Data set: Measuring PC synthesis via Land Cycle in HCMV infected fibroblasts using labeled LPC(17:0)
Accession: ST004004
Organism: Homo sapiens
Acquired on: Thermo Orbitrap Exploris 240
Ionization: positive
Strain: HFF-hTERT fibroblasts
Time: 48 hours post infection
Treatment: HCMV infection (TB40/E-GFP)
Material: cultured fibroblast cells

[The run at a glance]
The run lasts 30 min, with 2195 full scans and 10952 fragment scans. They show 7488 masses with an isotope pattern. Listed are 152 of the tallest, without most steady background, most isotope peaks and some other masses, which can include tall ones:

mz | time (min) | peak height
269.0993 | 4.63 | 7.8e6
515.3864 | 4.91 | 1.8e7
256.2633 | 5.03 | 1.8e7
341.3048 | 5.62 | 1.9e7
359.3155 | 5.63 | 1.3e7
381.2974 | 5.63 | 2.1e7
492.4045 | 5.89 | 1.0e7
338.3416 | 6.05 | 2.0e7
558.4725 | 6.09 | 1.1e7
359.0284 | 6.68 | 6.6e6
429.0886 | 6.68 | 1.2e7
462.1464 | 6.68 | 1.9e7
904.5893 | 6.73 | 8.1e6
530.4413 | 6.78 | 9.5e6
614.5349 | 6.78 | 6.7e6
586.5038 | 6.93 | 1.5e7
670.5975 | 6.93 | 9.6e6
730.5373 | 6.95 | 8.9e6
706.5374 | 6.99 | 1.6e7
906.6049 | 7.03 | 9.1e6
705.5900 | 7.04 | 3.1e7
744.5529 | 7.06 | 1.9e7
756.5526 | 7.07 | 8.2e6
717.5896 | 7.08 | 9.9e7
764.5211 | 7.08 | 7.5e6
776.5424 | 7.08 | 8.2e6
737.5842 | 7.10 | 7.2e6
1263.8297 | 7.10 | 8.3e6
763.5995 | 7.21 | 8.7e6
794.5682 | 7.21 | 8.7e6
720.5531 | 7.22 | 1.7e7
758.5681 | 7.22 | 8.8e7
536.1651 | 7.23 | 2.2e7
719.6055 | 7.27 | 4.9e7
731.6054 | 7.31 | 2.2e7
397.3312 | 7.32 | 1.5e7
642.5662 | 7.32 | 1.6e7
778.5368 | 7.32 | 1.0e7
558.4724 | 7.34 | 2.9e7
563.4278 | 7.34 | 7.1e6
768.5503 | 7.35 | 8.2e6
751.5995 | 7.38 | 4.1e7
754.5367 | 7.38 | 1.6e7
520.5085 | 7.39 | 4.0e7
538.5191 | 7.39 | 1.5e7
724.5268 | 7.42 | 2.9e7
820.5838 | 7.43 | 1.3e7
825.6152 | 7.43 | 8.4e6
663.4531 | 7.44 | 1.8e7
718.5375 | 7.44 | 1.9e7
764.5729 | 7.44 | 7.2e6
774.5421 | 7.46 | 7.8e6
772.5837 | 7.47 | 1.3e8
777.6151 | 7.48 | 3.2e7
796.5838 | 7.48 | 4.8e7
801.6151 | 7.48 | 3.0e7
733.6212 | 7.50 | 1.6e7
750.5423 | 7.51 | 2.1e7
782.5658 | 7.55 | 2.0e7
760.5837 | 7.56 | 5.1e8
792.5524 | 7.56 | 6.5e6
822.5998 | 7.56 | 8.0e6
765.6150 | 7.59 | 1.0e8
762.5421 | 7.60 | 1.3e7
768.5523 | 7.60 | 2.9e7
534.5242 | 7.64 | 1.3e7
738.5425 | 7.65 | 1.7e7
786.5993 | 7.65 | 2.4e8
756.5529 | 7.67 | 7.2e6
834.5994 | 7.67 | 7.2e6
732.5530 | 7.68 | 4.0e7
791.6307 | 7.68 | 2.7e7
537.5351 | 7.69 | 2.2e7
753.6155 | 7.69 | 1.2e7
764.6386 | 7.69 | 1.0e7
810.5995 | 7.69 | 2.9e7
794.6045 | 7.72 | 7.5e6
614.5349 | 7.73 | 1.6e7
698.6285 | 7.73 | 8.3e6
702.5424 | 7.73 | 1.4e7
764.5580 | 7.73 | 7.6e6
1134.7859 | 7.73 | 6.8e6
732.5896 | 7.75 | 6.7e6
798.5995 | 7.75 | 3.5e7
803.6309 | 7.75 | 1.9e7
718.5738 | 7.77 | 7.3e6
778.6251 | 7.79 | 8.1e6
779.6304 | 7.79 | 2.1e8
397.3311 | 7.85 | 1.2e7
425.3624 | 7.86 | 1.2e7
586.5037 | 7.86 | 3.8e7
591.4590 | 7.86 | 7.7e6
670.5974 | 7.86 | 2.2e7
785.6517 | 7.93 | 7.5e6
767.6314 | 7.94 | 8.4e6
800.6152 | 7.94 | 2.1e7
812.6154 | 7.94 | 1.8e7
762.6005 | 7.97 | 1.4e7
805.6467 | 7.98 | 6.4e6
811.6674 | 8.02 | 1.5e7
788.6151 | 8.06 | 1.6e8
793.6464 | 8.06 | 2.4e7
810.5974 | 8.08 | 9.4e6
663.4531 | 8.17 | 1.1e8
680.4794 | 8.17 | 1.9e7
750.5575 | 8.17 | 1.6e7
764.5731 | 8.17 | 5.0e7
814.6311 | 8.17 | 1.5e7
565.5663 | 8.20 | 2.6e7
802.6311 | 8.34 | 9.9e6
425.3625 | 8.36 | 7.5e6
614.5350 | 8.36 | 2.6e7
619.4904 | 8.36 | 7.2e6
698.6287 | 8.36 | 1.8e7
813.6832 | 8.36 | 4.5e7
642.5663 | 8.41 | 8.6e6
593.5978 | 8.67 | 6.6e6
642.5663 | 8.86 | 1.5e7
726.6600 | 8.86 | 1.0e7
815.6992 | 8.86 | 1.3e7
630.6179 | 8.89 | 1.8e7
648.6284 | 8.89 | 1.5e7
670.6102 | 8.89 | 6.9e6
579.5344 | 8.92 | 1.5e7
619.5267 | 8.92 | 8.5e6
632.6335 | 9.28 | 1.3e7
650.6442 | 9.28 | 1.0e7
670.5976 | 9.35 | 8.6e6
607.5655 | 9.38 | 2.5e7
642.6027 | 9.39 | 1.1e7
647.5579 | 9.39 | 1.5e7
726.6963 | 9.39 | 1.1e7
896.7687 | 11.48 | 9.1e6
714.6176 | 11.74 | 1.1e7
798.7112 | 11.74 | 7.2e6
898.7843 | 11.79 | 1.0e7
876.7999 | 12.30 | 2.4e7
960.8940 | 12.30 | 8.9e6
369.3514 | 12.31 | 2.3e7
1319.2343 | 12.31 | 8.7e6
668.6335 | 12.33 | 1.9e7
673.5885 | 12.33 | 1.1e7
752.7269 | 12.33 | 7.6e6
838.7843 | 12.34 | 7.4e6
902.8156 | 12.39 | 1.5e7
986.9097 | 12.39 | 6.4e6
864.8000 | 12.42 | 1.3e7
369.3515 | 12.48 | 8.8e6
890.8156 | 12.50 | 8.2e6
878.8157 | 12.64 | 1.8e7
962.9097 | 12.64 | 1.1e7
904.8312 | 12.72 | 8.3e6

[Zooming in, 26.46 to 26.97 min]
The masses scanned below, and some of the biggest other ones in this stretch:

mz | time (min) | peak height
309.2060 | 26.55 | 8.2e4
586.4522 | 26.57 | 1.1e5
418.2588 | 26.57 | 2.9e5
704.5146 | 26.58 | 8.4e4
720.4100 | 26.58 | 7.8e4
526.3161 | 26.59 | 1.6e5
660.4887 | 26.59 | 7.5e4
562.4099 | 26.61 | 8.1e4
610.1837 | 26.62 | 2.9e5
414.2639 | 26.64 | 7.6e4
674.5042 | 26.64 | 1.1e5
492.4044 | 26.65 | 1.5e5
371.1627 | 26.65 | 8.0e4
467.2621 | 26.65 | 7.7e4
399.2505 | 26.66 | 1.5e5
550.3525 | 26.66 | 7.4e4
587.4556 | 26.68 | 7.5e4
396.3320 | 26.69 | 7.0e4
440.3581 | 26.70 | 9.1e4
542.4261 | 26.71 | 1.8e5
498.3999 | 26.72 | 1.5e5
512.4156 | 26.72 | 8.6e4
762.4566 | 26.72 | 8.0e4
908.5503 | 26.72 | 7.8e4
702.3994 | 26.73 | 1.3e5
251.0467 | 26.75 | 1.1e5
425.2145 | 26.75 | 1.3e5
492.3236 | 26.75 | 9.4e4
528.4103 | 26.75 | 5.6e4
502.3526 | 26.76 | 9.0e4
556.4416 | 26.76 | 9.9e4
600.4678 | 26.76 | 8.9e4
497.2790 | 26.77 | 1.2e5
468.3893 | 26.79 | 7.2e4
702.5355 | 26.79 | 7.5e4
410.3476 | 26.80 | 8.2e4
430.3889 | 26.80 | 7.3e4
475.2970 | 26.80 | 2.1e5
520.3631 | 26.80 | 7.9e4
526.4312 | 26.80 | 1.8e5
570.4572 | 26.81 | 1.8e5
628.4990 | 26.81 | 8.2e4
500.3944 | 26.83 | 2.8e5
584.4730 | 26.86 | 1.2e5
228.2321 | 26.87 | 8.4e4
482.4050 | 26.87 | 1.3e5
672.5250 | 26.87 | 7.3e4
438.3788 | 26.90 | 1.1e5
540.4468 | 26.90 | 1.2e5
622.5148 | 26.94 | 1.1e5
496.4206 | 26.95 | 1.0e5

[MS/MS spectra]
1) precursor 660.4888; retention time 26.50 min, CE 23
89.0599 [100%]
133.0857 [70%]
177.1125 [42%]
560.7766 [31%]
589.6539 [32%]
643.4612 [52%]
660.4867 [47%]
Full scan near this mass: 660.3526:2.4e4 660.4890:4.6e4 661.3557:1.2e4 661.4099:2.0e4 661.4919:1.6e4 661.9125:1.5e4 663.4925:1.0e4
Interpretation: C32H70NO12+; most likely C32H66O12 as [M+NH4]+. No structure assigned. Likely class: Organooxygen compounds.
Chance of each structure for C32H66O12 [M+NH4]+: CCCCCCCCCCOCCOCCOCCOCCOCCOCCOCCOCCOCCOCCOCCO 0.44; not listed 0.56

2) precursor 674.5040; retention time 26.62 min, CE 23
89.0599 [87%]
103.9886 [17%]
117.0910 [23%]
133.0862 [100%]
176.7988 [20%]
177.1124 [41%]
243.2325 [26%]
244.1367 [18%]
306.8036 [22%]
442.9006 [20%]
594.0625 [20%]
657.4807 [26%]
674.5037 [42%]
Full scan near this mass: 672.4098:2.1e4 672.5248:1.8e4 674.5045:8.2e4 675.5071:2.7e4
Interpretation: C33H72NO12+; most likely C33H68O12 as [M+NH4]+. No structure assigned. Likely class: Organooxygen compounds.
Chance of each structure for C33H68O12 [M+NH4]+: CCCCCCCCCCCOCCOCCOCCOCCOCCOCCOCCOCCOCCOCCOCCO 0.51; not listed 0.49

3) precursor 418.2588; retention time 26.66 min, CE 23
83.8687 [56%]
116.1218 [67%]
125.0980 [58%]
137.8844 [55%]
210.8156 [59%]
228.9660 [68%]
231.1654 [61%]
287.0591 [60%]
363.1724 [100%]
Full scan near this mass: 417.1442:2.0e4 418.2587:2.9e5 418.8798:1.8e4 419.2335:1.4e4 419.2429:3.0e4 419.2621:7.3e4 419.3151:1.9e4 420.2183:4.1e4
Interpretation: Best ion formula, uncertain: C24H36NO5+. Another ion of the same compound would help confirm this. Some main peaks are unassigned, so the spectrum may be mixed.

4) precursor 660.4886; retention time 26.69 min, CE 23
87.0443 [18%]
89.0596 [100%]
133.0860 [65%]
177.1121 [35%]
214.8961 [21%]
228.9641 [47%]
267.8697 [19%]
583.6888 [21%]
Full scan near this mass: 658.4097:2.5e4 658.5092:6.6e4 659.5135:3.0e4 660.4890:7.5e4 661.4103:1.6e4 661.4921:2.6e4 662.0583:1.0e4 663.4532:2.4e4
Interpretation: C32H70NO12+; most likely C32H66O12 as [M+NH4]+. No structure assigned. Likely class: Organooxygen compounds.
Chance of each structure for C32H66O12 [M+NH4]+: CCCCCCCCCCOCCOCCOCCOCCOCCOCCOCCOCCOCCOCCOCCO 0.49; not listed 0.51

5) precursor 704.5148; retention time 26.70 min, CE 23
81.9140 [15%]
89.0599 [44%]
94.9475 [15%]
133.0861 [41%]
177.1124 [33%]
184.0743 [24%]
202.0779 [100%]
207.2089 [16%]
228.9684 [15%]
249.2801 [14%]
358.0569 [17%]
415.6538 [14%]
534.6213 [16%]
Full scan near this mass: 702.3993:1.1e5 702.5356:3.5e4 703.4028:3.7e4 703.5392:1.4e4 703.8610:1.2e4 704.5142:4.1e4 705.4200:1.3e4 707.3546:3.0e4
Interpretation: Best ion formula, uncertain: C34H74NO13+.

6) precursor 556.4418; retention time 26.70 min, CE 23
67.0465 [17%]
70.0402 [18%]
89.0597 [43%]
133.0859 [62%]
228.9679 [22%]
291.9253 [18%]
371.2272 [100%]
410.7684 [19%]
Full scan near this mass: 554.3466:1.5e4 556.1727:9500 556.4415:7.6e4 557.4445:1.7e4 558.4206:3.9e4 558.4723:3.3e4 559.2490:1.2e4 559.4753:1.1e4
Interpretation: [M+NH4]+ of C28H58O9; a weak lead is Octaethylene glycol monododecyl ether, CCCCCCCCCCCCOCCOCCOCCOCCOCCOCCOCCOCCO or something close to it. Likely class: Organooxygen compounds.

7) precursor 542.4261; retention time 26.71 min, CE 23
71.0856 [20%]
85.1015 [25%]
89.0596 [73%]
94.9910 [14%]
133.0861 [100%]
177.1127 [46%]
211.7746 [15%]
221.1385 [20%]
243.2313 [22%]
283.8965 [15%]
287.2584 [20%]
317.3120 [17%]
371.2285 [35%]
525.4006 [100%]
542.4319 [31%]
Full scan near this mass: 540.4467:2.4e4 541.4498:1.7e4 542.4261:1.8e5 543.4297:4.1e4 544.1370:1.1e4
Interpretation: [M+NH4]+ of C27H56O9; a weak lead is CCCCCCCCCCCOCCOCCOCCOCCOCCOCCOCCOCCO or something close to it. Likely class: Organooxygen compounds.
Chance of each structure for C27H56O9 [M+NH4]+: CCCCCCCCCCCOCCOCCOCCOCCOCCOCCOCCOCCO 0.33; not listed 0.67

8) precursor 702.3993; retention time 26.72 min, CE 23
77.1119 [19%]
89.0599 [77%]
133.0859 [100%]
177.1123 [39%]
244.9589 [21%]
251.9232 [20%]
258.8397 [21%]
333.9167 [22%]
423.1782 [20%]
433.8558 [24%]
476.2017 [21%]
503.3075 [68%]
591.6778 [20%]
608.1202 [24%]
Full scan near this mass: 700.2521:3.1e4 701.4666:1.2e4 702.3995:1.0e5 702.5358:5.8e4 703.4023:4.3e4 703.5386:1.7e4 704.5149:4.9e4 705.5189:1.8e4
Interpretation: No confident match or formula.

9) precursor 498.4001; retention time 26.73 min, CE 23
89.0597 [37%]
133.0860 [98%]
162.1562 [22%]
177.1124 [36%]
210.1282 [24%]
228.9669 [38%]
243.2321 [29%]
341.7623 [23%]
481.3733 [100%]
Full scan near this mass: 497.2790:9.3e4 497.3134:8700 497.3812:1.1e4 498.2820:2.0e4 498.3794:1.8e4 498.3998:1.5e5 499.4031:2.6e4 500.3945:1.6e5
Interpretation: C25H56NO8+; most likely C25H52O8 as [M+NH4]+. No structure assigned. Likely class: Organooxygen compounds.
Chance of each structure for C25H52O8 [M+NH4]+: CCCCCCCCCCCOCCOCCOCCOCCOCCOCCOCCO 0.51; not listed 0.49

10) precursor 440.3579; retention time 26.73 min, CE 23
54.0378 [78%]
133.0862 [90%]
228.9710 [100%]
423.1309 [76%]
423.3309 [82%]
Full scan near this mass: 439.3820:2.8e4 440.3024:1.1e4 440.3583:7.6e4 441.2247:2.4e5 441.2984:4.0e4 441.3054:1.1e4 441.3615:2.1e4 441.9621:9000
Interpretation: Best ion formula, uncertain: C22H50NO7+. A better scan would help confirm this.

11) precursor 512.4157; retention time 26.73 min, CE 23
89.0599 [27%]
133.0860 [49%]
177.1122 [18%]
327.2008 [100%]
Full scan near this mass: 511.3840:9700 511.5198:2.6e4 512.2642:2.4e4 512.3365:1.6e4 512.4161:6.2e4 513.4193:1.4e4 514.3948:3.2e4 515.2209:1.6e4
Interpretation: C26H58NO8+; most likely C26H54O8 as [M+NH4]+. No structure assigned. Likely class: Organooxygen compounds.
Chance of each structure for C26H54O8 [M+NH4]+: Dodecylheptaglycol, CCCCCCCCCCCCOCCOCCOCCOCCOCCOCCOCCO 0.14; CCCCCCCCCCC(C)OCCOCCOCCOCCOCCOCCOCCO (in silico) 0.07; CCCCCCCC(CCCC)OCCOCCOCCOCCOCCOCCOCCO 0.06; not listed 0.73

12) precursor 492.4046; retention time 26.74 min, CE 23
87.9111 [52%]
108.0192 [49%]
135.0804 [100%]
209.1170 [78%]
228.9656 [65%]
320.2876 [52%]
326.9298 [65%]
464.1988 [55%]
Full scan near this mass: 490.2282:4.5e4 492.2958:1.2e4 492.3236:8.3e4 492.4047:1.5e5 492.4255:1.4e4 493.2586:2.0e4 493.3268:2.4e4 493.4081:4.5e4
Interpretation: Best ion formula, uncertain: C30H54NO4+. Some main peaks are unassigned, so the spectrum may be mixed.

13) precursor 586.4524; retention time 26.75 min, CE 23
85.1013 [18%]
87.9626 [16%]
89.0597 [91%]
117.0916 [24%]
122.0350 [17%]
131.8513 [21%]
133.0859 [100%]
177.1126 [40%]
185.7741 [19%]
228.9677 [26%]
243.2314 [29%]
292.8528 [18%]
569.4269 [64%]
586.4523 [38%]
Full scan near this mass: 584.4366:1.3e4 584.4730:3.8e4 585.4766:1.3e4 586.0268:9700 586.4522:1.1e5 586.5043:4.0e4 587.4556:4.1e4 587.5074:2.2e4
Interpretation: C29H64NO10+; most likely C29H60O10 as [M+NH4]+. No structure assigned. Likely class: Organooxygen compounds.
Chance of each structure for C29H60O10 [M+NH4]+: CCCCCCCCCCCOCCOCCOCCOCCOCCOCCOCCOCCOCCO 0.52; not listed 0.48

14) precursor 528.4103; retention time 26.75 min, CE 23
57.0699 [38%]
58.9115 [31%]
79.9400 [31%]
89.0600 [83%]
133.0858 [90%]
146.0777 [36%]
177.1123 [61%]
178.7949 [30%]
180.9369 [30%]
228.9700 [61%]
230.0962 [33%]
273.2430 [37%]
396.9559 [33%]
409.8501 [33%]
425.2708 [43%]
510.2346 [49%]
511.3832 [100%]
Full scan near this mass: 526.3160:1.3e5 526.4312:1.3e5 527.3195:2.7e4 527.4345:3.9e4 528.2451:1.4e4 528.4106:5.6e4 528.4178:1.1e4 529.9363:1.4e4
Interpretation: [M+NH4]+ of C26H54O9; probably CCCCCCCCCCOCCOCCOCCOCCOCCOCCOCCOCCO or a near isomer.

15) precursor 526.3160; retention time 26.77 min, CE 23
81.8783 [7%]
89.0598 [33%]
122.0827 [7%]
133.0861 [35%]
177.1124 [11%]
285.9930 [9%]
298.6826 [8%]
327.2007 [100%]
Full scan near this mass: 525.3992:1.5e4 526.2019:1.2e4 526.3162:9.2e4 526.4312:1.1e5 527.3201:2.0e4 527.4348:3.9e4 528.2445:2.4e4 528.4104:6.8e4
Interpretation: Not annotated. The spectrum may be mixed.

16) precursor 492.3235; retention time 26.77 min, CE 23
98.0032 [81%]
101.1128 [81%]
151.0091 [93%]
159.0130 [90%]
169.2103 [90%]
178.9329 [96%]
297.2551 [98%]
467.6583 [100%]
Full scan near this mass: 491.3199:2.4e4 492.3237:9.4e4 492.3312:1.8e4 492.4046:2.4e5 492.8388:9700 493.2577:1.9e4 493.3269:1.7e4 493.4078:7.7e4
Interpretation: Ion formula C28H47NO4P+; adduct and structure open. Another ion of the same compound would help confirm this. Some main peaks are unassigned, so the spectrum may be mixed. The spectrum may be mixed.

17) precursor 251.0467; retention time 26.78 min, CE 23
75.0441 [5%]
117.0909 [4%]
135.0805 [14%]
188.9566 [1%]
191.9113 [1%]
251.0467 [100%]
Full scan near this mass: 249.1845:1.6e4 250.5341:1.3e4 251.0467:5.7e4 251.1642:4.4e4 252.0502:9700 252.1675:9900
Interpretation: Formula candidates: C12H12O4P+ 0.60. Top candidate: [M+H]+ of C12H11O4P.

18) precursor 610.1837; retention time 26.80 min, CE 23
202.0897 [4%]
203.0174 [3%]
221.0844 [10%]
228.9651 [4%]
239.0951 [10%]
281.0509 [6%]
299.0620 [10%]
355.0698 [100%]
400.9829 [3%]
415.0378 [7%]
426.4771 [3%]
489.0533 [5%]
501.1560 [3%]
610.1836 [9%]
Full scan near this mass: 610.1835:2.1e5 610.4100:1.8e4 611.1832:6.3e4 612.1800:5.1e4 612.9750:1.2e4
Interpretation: Reads as siloxane background ion.

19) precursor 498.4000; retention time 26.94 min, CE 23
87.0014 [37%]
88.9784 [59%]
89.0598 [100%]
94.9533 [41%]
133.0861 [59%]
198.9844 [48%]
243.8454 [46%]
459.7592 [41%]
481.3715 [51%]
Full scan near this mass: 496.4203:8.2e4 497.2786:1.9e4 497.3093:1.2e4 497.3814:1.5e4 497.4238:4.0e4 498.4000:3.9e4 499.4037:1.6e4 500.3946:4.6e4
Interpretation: Ion formula C25H56NO8+; adduct and structure open. A better scan would help confirm this.

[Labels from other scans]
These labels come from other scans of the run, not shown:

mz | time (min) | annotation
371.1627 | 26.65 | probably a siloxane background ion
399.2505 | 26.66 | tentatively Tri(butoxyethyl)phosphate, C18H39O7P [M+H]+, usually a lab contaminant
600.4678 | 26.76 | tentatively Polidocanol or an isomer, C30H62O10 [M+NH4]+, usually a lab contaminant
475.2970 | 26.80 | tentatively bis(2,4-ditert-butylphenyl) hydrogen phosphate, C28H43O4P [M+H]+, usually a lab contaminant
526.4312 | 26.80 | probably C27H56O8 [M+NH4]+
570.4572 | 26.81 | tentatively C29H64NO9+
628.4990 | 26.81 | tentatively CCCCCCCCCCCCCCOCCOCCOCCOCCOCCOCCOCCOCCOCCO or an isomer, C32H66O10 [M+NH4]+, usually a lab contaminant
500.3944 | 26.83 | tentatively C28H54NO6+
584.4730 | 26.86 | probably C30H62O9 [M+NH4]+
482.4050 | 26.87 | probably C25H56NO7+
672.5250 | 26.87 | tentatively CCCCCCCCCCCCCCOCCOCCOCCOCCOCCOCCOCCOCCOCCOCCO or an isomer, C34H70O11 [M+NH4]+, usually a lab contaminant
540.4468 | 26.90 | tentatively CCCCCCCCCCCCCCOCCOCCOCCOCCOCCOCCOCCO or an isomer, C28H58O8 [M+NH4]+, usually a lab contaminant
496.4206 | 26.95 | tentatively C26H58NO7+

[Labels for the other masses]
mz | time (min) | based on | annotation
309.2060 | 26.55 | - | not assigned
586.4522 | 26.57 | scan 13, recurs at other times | probably C29H60O10 [M+NH4]+ (perhaps background, or a peak's tail)
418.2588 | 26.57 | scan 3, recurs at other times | tentatively C24H36NO5+ (the spectrum may be mixed) (perhaps background, or a peak's tail)
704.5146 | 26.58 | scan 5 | tentatively C34H74NO13+
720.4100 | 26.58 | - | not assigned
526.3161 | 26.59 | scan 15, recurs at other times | not assigned (perhaps background, or a peak's tail)
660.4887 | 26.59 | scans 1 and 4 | probably C32H66O12 [M+NH4]+
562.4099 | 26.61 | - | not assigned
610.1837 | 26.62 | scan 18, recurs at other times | probably a siloxane background ion (perhaps background, or a peak's tail)
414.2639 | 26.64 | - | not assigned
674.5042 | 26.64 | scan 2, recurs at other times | probably C33H68O12 [M+NH4]+ (perhaps background, or a peak's tail)
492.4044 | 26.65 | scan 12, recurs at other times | tentatively C30H54NO4+ (the spectrum may be mixed) (perhaps background, or a peak's tail)
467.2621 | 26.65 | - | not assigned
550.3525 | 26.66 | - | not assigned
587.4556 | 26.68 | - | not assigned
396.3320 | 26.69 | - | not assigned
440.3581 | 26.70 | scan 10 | tentatively C22H50NO7+
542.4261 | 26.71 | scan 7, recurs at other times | tentatively CCCCCCCCCCCOCCOCCOCCOCCOCCOCCOCCOCCO or an isomer, C27H56O9 [M+NH4]+, usually a lab contaminant (perhaps background, or a peak's tail)
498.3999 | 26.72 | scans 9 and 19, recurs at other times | probably C25H52O8 [M+NH4]+ (perhaps background, or a peak's tail)
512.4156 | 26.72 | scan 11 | probably C26H54O8 [M+NH4]+
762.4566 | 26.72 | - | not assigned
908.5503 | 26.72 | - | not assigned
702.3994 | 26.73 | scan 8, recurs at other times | not assigned (perhaps background, or a peak's tail)
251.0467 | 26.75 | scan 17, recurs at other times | not assigned (perhaps background, or a peak's tail)
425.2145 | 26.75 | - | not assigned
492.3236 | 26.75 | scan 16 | probably C28H47NO4P+ (the spectrum may be mixed)
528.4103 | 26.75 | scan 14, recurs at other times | likely CCCCCCCCCCOCCOCCOCCOCCOCCOCCOCCOCCO or an isomer, C26H54O9 [M+NH4]+, usually a lab contaminant (perhaps background, or a peak's tail)
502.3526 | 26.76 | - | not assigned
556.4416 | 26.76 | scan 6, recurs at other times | tentatively Octaethylene glycol monododecyl ether or an isomer, C28H58O9 [M+NH4]+, usually a lab contaminant (perhaps background, or a peak's tail)
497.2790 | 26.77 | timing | probably [M+Na]+ of the molecule that gives 475.2970 (C28H43O4P), usually a lab contaminant
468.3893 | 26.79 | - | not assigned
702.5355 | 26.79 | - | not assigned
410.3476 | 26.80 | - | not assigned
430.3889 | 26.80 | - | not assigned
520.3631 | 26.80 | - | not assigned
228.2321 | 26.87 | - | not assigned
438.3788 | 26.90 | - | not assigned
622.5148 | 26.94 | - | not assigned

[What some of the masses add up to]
- At 26.80 min, 2 masses probably come from one molecule, tentatively bis(2,4-ditert-butylphenyl) hydrogen phosphate (C28H43O4P), usually a lab contaminant: 475.2970 [M+H]+ and 497.2790 [M+Na]+.